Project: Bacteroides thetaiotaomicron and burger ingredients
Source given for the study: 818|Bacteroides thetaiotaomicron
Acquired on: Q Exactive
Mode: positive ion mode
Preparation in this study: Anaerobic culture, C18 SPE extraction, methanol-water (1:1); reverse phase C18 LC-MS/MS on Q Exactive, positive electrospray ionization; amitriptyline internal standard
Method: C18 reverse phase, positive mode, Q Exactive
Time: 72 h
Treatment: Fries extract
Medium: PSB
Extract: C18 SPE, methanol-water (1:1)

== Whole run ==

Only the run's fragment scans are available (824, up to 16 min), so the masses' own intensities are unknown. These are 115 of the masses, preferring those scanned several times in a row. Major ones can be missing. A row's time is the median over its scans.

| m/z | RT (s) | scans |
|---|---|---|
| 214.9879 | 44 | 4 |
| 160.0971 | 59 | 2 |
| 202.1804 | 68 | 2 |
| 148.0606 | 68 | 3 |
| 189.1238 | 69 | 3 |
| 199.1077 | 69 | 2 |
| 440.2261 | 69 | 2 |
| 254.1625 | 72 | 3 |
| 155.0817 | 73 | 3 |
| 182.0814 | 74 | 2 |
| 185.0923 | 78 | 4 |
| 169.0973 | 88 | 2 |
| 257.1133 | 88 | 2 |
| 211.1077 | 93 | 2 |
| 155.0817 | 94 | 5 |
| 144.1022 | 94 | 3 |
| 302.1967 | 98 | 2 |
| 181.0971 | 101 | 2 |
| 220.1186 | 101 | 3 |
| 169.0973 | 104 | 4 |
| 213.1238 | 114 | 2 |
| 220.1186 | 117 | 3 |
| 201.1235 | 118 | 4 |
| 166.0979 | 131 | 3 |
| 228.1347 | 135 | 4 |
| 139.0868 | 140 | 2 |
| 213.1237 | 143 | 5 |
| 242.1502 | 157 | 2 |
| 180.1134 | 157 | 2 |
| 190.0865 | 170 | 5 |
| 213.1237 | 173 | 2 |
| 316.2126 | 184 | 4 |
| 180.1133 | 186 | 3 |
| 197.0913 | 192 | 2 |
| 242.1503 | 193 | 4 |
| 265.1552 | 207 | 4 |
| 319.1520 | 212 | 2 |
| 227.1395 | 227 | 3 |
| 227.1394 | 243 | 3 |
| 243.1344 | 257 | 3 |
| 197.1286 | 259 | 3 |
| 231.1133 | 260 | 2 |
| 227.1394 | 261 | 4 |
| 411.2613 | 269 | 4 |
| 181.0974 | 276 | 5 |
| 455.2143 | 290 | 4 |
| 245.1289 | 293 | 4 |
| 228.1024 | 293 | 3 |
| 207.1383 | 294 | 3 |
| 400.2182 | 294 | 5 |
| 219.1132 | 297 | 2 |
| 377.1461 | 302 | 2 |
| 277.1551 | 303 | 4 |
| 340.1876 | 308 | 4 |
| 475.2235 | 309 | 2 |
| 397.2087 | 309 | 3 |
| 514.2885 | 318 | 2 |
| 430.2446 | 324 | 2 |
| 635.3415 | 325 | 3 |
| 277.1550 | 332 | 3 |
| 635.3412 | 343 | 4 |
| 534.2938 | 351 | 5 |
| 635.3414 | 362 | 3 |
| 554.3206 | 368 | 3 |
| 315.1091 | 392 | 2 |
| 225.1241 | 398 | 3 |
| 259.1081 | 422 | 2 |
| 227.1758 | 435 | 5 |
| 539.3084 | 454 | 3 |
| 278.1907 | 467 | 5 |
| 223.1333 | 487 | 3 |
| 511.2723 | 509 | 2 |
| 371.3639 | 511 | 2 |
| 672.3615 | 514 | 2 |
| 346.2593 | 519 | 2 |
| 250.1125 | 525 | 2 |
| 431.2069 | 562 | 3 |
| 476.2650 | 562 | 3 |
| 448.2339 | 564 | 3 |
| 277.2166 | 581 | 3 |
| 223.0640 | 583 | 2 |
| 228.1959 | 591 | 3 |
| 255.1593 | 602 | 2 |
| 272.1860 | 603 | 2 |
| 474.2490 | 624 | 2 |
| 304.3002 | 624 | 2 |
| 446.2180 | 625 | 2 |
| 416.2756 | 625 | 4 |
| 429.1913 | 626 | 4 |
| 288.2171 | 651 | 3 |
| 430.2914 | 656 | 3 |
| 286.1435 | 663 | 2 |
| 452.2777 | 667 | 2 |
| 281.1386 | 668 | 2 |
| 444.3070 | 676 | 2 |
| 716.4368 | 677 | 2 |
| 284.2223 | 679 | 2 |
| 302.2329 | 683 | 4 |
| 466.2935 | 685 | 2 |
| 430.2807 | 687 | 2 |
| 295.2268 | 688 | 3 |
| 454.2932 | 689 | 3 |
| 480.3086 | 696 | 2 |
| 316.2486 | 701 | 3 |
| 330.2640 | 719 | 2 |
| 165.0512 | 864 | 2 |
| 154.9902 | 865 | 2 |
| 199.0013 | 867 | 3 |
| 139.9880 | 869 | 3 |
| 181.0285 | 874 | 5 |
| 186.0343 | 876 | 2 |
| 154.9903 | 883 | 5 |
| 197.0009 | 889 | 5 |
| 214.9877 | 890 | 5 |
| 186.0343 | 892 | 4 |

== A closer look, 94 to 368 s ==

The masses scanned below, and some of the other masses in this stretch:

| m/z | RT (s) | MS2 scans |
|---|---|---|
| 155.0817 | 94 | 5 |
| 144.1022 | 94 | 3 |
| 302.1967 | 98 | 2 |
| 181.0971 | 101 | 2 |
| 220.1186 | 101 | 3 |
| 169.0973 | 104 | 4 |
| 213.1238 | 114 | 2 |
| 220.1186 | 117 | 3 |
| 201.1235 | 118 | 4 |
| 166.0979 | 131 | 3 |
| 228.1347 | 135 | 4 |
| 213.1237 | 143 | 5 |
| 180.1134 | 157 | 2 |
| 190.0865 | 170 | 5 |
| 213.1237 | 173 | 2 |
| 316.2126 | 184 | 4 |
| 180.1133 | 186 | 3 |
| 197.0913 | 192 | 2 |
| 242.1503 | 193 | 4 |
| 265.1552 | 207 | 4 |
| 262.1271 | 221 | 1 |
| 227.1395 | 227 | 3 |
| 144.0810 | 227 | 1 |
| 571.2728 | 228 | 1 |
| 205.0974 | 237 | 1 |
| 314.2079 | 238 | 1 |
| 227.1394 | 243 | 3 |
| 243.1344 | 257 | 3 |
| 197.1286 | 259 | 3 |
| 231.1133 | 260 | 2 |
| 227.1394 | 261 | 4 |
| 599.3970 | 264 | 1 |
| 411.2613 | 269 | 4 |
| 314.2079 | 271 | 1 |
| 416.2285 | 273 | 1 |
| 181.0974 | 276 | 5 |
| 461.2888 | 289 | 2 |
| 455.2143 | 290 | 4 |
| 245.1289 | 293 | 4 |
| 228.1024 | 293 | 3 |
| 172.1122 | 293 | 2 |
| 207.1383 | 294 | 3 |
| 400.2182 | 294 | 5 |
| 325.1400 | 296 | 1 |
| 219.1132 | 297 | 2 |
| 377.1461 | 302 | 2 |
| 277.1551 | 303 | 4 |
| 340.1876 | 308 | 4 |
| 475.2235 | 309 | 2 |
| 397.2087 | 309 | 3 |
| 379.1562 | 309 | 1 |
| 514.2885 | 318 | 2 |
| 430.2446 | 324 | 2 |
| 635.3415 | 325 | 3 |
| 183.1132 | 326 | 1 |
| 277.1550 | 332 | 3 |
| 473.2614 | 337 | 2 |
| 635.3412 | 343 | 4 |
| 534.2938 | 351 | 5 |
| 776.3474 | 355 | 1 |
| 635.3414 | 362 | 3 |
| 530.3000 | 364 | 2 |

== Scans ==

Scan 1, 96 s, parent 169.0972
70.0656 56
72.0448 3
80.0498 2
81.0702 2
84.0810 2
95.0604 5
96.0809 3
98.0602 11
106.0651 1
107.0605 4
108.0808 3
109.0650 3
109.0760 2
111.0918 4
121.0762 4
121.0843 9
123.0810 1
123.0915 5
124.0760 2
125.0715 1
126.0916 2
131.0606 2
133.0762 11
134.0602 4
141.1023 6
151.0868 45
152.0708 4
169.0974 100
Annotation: [M+H]+ of C8H12N2O2; best candidate, uncertain: Cyclo(-Ala-Pro), CC1N=C(O)C2CCCN2C1=O.
Peaks: 70.0656: C4H8N+; 72.0448: C3H6NO+; 81.0702: C6H9+; 95.0604: C5H7N2+; 96.0809: C6H10N+; 98.0602: C5H8NO+; 107.0605: C6H7N2+; 108.0808: C7H10N+; 109.0650: C7H9O+; 109.0760: C6H9N2+; 111.0918: C6H11N2+; 121.0762: C7H9N2+; 123.0915: C7H11N2+; 126.0916: C7H12NO+; 133.0762: C8H9N2+; 134.0602: C8H8NO+; 141.1023: C7H13N2O+; 151.0868: C8H11N2O+; 152.0708: C8H10NO2+; 169.0974: C8H13N2O2+ (precursor)
Chance of each structure for C8H12N2O2 [M+H]+: Cyclo(-Ala-Pro), CC1N=C(O)C2CCCN2C1=O 0.54; N-ethenyl-N-[2-[ethenyl(formyl)amino]ethyl]formamide, C=CN(C=O)CCN(C=C)C=O 0.03; 3-[2-[[(Z)-3-oxoprop-1-enyl]amino]ethylamino]prop-2-enal, O=CC=CNCCNC=CC=O 0.03; none of these 0.40

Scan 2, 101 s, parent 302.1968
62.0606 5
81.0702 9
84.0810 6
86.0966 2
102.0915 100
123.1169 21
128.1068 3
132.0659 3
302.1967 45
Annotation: [M+H]+ of C15H27NO5; best candidate, uncertain: CC1(C)CC(OC(=O)CCC(=O)O)CC(C)(C)N1CCO.
Peaks: 62.0606: C2H8NO+; 81.0702: C6H9+; 84.0810: C5H10N+; 102.0915: C5H12NO+; 123.1169: C9H15+; 302.1967: C15H28NO5+ (precursor)
Chance of each structure for C15H27NO5 [M+H]+: CC1(C)CC(OC(=O)CCC(=O)O)CC(C)(C)N1CCO 0.65; CC1(C)CC(O)CC(C)(C)N1CCOC(=O)CCC(=O)O 0.05; CCON1C(C)(C)CC(OC(=O)CCC(=O)O)CC1(C)C 0.04; CC(O)N1C(C)(C)CC(OC(=O)CCC(=O)O)CC1(C)C 0.03; none of these 0.23

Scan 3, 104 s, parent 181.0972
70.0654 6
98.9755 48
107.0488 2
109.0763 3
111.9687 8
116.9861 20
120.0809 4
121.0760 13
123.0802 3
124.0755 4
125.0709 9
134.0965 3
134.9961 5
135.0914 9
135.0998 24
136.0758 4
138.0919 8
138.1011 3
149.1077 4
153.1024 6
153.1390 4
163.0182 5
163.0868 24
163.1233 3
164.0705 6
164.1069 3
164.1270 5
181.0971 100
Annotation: Best ion formula, uncertain: C9H13N2O2+.

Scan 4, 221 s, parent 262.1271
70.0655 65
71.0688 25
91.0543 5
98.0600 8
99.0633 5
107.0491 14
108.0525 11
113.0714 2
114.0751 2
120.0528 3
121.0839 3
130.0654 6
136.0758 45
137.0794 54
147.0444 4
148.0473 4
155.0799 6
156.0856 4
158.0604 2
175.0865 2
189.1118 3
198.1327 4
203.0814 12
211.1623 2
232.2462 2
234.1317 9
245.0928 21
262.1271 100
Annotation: cyclo(tyrosyl-prolyl), O=C1NC(Cc2ccc(O)cc2)C(=O)N2CCCC12 or a close isomer (C14H16N2O3, [M+H]+). Class: Carboxylic acids and derivatives. What was isolated is the M+1 isotope of that ion.

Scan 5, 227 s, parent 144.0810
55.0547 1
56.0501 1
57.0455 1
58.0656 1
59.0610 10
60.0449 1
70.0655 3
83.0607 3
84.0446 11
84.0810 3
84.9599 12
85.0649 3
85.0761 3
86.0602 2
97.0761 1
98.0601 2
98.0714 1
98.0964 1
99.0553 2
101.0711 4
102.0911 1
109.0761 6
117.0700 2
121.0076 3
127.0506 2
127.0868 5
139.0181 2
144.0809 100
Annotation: Best ion formula, uncertain: C10H10N+. Possibly formed in the source.

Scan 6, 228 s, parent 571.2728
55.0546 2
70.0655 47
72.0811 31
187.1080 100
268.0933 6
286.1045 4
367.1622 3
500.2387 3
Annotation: Best ion formula, uncertain: C24H39N6O10+.
Peaks: 70.0655: C4H8N+; 72.0811: C4H10N+; 187.1080: C8H15N2O3+; 268.0933: C11H14N3O5+; 286.1045: C11H16N3O6+

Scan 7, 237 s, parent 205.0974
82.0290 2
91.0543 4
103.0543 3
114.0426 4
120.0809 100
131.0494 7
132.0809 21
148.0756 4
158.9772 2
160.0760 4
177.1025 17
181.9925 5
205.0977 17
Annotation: Tentatively O=C1CNC(=O)C(Cc2ccccc2)N1 or a related isomer (C11H12N2O2, [M+H]+).
Peaks: 91.0543: C7H7+; 120.0809: C8H10N+; 131.0494: C9H7O+; 132.0809: C9H10N+; 160.0760: C10H10NO+; 177.1025: C10H13N2O+; 205.0977: C11H13N2O2+ (precursor)

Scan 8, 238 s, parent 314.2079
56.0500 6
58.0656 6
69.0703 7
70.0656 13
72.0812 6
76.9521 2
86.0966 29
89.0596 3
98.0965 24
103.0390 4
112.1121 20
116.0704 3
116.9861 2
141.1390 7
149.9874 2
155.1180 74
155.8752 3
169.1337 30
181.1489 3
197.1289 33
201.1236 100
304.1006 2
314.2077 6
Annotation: C15H28N3O4+; most likely C15H27N3O4 as [M+H]+. No structure assigned.
Peaks: 56.0500: C3H6N+; 58.0656: C3H8N+; 69.0703: C5H9+; 70.0656: C4H8N+; 72.0812: C4H10N+; 86.0966: C5H12N+; 98.0965: C6H12N+; 112.1121: C7H14N+; 141.1390: C8H17N2+; 155.1180: C8H15N2O+; 169.1337: C9H17N2O+; 197.1289: C10H17N2O2+; 201.1236: C9H17N2O3+; 314.2077: C15H28N3O4+ (precursor)

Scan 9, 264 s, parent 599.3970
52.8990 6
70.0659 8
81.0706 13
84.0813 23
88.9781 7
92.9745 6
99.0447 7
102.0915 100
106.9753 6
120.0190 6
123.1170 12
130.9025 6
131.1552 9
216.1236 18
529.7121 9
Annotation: Low-mass fragments fit 123.1170 C9H15+, 102.0915 C5H12NO+, 99.0447 C5H7O2+, 84.0813 C5H10N+, 81.0706 C6H9+, 70.0659 C4H8N+. Commonly read as 84.0813 (lysine or pipecolate immonium), though other structures fit.

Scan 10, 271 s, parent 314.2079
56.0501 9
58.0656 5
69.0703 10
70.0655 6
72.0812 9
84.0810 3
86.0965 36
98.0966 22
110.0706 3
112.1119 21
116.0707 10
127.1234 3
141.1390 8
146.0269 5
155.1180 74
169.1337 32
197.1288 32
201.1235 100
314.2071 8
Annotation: C15H28N3O4+; most likely C15H27N3O4 as [M+H]+. No structure assigned.
Peaks: 56.0501: C3H6N+; 58.0656: C3H8N+; 69.0703: C5H9+; 70.0655: C4H8N+; 72.0812: C4H10N+; 86.0965: C5H12N+; 98.0966: C6H12N+; 112.1119: C7H14N+; 116.0707: C5H10NO2+; 141.1390: C8H17N2+; 155.1180: C8H15N2O+; 169.1337: C9H17N2O+; 197.1288: C10H17N2O2+; 201.1235: C9H17N2O3+; 314.2071: C15H28N3O4+ (precursor)

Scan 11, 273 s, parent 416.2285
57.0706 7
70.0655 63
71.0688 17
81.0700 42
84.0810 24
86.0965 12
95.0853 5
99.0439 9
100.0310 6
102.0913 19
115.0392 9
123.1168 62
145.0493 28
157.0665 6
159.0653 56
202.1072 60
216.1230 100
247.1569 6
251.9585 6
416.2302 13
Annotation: Best ion formula, uncertain: C20H34NO8+.
Peaks: 57.0706: C4H9+; 70.0655: C4H8N+; 81.0700: C6H9+; 84.0810: C5H10N+; 86.0965: C5H12N+; 95.0853: C7H11+; 99.0439: C5H7O2+; 102.0913: C5H12NO+; 115.0392: C5H7O3+; 123.1168: C9H15+; 145.0493: C6H9O4+; 159.0653: C7H11O4+; 202.1072: C9H16NO4+; 216.1230: C10H18NO4+; 416.2302: C20H34NO8+ (precursor)

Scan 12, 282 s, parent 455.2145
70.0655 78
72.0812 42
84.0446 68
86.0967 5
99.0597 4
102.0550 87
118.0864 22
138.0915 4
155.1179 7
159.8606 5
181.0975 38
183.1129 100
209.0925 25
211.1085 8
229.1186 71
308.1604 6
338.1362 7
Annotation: C20H31N4O8+; most likely C20H30N4O8 as [M+H]+. No structure assigned.
Peaks: 70.0655: C4H8N+; 72.0812: C4H10N+; 84.0446: C4H6NO+; 86.0967: C5H12N+; 102.0550: C4H8NO2+; 118.0864: C5H12NO2+; 138.0915: C8H12NO+; 155.1179: C8H15N2O+; 181.0975: C9H13N2O2+; 183.1129: C9H15N2O2+; 209.0925: C10H13N2O3+; 211.1085: C10H15N2O3+; 229.1186: C10H17N2O4+; 308.1604: C15H22N3O4+
Chance of each structure for C20H32N4O9 [M+H-H2O]+: CC(C)C(NC(=O)C(CCC(=O)O)NC(=O)C1CCCN1C(=O)C(N)CCC(=O)O)C(=O)O (in silico) 0.10; none of these 0.90

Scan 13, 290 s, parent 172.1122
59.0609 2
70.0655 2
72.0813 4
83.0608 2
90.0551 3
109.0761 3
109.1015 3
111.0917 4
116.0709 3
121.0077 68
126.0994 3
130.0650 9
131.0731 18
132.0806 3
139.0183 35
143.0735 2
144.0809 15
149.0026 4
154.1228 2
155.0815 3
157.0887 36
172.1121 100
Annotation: Best ion formula, uncertain: C12H14N+.

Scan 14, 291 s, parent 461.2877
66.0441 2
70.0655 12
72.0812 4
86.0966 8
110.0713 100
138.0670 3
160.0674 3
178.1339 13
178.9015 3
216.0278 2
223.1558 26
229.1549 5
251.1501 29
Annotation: Low-mass fragments fit 110.0713 C5H8N3+, 86.0966 C5H12N+, 70.0655 C4H8N+. Commonly read as 110.0713 (histidine immonium), though other structures fit. Formula candidates: C23H37N6O4+, score 0.27.

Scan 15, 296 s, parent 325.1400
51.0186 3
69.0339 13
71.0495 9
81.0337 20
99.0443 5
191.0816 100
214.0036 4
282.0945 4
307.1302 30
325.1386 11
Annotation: Likely Quinoxalinedione + 2Methyl +, Cc1cc2[nH]c(=O)c(=O)n(CC(O)C(O)C(O)CO)c2cc1C (C15H20N2O6, [M+H]+).
Peaks: 69.0339: C4H5O+; 71.0495: C4H7O+; 81.0337: C5H5O+; 99.0443: C5H7O2+; 191.0816: C10H11N2O2+ (piece *n1c(=O)c(=O)[nH]c2cc(C)c(C)cc21); 307.1302: C15H19N2O5+; 325.1386: C15H21N2O6+ (precursor)
Chance of each structure for C15H20N2O6 [M+H]+: Quinoxalinedione + 2Methyl +, Cc1cc2[nH]c(=O)c(=O)n(CC(O)C(O)C(O)CO)c2cc1C 0.83; none of these 0.17

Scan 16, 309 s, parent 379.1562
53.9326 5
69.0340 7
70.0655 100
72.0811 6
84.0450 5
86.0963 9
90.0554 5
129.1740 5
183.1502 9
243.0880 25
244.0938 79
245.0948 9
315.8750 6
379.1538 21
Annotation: Low-mass fragments fit 90.0554 C3H8NO2+, 86.0963 C5H12N+, 72.0811 C4H10N+, 70.0655 C4H8N+, 69.0340 C4H5O+. Commonly read as 70.0655 (proline immonium), though other structures fit.

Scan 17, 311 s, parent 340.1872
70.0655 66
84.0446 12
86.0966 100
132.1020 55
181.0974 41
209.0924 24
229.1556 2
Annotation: Tentatively CCC(C)C(NC(=O)C1CCC(=O)N1)C(=O)N1CCCC1C(=O)O or a related isomer (C16H25N3O5, [M+H]+).
Peaks: 70.0655: C4H8N+; 84.0446: C4H6NO+; 86.0966: C5H12N+; 132.1020: C6H14NO2+; 181.0974: C9H13N2O2+; 209.0924: C10H13N2O3+
Chance of each structure for C16H25N3O5 [M+H]+: CCC(C)C(NC(=O)C1CCC(=O)N1)C(=O)N1CCCC1C(=O)O 0.06; CC(C)CC(NC(=O)C1CCCN1C(=O)C1CCC(=O)N1)C(=O)O (in silico) 0.03; CCC(C)C(NC(=O)C1CCCN1C(=O)C1CCC(=O)N1)C(=O)O (in silico) 0.03; none of these 0.88

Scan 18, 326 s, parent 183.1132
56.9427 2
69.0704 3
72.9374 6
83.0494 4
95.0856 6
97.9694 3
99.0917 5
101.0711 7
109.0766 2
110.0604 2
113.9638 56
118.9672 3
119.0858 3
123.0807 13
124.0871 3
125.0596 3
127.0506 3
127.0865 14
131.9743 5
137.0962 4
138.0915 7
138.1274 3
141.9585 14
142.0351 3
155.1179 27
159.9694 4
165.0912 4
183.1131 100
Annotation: Best ion formula, uncertain: C9H15N2O2+. Another ion of the same compound would help confirm this.

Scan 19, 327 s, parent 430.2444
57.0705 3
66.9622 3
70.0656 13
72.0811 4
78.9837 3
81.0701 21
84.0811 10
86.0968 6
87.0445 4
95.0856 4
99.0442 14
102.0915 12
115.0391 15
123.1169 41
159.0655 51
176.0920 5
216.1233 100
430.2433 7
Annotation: Likely COC(=O)CCC(=O)OCCN1C(C)(C)CC(OC(=O)CCC(=O)OC)CC1(C)C (C21H35NO8, [M+H]+).
Peaks: 70.0656: C4H8N+; 81.0701: C6H9+; 84.0811: C5H10N+ tetrahydropyridinium (piperidine type); 86.0968: C5H12N+; 95.0856: C7H11+; 99.0442: C5H7O2+; 102.0915: C5H12NO+; 115.0391: C5H7O3+ (piece *C(=O)CCC(=O)OC); 123.1169: C9H15+; 159.0655: C7H11O4+ (piece *CCOC(=O)CCC(=O)OC); 176.0920: C7H14NO4+; 216.1233: C10H18NO4+; 430.2433: C21H36NO8+ (precursor)
Chance of each structure for C21H35NO8 [M+H]+: COC(=O)CCC(=O)OCCN1C(C)(C)CC(OC(=O)CCC(=O)OC)CC1(C)C 0.76; none of these 0.24

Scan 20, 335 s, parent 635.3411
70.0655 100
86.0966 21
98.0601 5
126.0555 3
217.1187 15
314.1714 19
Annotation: Best ion formula, uncertain: C30H47N6O9+.
Peaks: 70.0655: C4H8N+; 86.0966: C5H12N+; 98.0601: C5H8NO+; 217.1187: C9H17N2O4+; 314.1714: C14H24N3O5+

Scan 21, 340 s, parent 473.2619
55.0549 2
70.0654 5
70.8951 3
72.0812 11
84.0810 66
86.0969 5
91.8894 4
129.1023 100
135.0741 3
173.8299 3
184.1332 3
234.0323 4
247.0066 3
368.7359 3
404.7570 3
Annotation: Low-mass fragments fit 129.1023 C6H13N2O+, 86.0969 C5H12N+, 84.0810 C5H10N+, 72.0812 C4H10N+, 70.0654 C4H8N+. Commonly read as 84.0810 (lysine or pipecolate immonium), though other structures fit.

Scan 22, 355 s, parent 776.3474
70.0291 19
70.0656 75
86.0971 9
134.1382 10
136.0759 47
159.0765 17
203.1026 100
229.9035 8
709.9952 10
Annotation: C35H50N7O13+; most likely C35H49N7O13 as [M+H]+. No structure assigned. Class: Polypeptides.
Peaks: 70.0291: C3H4NO+; 70.0656: C4H8N+; 86.0971: C5H12N+; 136.0759: C8H10NO+; 159.0765: C6H11N2O3+; 203.1026: C8H15N2O4+
Chance of each structure for C35H49N7O13 [M+H]+: CC(C)CC(NC(=O)C1CCC(=O)N1)C(=O)NC(CC(=O)O)C(=O)NC(C)C(=O)NC(Cc1ccc(O)cc1)C(=O)N1CCCC1C(=O)NC(CO)C(=O)O (in silico) 0.13; CCC(C)C(NC(=O)C1CCC(=O)N1)C(=O)NC(CC(=O)O)C(=O)NC(C)C(=O)NC(Cc1ccc(O)cc1)C(=O)N1CCCC1C(=O)NC(CO)C(=O)O (in silico) 0.05; none of these 0.82

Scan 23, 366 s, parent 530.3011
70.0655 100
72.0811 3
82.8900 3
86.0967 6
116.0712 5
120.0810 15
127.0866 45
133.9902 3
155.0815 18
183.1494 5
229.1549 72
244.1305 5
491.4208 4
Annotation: Tentatively CCC(C)C(NC(=O)C1CCCN1C(=O)CNC(=O)C1CCCN1C(=O)C(N)Cc1ccccc1)C(=O)O or a related isomer (C27H39N5O6, [M+H]+).
Peaks: 70.0655: C4H8N+; 86.0967: C5H12N+; 116.0712: C5H10NO2+; 120.0810: C8H10N+; 127.0866: C6H11N2O+; 155.0815: C7H11N2O2+; 183.1494: C10H19N2O+; 229.1549: C11H21N2O3+
Chance of each structure for C27H39N5O6 [M+H]+: CCC(C)C(NC(=O)C1CCCN1C(=O)CNC(=O)C1CCCN1C(=O)C(N)Cc1ccccc1)C(=O)O 0.40; CC(C)CC(NC(=O)C1CCCN1C(=O)CNC(=O)C1CCCN1C(=O)C(N)Cc1ccccc1)C(=O)O (in silico) 0.04; none of these 0.56

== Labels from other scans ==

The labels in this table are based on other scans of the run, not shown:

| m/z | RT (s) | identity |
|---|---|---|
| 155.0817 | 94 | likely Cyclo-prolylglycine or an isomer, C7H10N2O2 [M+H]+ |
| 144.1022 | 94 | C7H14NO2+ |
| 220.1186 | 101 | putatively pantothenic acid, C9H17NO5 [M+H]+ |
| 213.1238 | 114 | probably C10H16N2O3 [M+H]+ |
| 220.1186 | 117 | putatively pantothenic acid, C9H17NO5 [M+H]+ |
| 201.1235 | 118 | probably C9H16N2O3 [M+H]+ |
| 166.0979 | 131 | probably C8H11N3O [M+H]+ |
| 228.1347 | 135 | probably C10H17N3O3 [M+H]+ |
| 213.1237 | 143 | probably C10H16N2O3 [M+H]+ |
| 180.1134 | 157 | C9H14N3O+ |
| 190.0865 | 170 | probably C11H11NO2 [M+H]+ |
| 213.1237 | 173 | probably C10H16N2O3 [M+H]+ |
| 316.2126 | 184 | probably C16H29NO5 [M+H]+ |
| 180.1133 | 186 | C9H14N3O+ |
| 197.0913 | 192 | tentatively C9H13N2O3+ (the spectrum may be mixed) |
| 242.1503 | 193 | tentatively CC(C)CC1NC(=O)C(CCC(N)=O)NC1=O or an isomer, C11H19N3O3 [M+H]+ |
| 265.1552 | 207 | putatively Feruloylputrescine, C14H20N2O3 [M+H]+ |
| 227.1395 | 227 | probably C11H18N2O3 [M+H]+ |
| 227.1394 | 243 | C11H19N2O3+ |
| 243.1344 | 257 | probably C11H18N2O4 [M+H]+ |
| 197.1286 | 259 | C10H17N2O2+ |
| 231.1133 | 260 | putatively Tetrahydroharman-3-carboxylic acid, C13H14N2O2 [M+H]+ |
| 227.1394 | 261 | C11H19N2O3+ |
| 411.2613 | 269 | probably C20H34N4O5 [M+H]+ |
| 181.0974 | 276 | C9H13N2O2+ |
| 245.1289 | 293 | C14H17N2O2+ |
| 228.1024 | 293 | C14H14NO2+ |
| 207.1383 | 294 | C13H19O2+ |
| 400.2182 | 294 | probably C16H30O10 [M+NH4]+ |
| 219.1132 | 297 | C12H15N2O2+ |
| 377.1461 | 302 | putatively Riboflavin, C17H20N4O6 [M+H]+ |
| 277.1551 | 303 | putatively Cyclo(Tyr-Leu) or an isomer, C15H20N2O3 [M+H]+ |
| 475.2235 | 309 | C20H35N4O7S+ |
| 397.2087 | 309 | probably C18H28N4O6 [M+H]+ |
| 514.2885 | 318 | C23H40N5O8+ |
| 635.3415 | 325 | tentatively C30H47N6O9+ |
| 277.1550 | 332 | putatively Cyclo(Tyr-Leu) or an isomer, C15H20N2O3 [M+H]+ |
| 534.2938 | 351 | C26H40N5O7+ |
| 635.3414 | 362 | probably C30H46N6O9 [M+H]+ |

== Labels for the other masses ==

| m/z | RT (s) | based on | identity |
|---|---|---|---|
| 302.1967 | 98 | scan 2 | tentatively CC1(C)CC(OC(=O)CCC(=O)O)CC(C)(C)N1CCO, C15H27NO5 [M+H]+, usually a lab contaminant |
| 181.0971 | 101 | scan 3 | tentatively C9H13N2O2+ |
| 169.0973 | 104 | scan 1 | tentatively Cyclo(-Ala-Pro), C8H12N2O2 [M+H]+ |
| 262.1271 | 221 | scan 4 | perhaps an isotope peak of C14H17N2O3+ |
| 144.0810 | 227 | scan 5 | tentatively C10H10N+ |
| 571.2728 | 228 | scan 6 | tentatively C24H39N6O10+ |
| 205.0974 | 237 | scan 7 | tentatively O=C1CNC(=O)C(Cc2ccccc2)N1 or an isomer, C11H12N2O2 [M+H]+ |
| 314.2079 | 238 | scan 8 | probably C15H27N3O4 [M+H]+ |
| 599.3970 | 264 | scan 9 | unknown |
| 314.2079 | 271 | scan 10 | probably C15H27N3O4 [M+H]+ |
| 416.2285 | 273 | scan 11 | tentatively C20H34NO8+ |
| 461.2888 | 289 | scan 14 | unknown |
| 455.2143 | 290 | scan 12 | probably C20H30N4O8 [M+H]+ |
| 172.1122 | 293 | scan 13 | tentatively C12H14N+ |
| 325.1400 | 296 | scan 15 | likely Quinoxalinedione + 2Methyl +, C15H20N2O6 [M+H]+ |
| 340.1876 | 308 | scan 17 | tentatively CCC(C)C(NC(=O)C1CCC(=O)N1)C(=O)N1CCCC1C(=O)O or an isomer, C16H25N3O5 [M+H]+ |
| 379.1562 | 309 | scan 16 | unknown |
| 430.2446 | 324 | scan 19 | likely COC(=O)CCC(=O)OCCN1C(C)(C)CC(OC(=O)CCC(=O)OC)CC1(C)C, C21H35NO8 [M+H]+, usually a lab contaminant |
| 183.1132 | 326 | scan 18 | tentatively C9H15N2O2+ |
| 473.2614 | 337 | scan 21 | unknown |
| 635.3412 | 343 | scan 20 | tentatively C30H47N6O9+ |
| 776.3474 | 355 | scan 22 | probably C35H49N7O13 [M+H]+ |
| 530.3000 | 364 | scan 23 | tentatively CCC(C)C(NC(=O)C1CCCN1C(=O)CNC(=O)C1CCCN1C(=O)C(N)Cc1ccccc1)C(=O)O or an isomer, C27H39N5O6 [M+H]+ |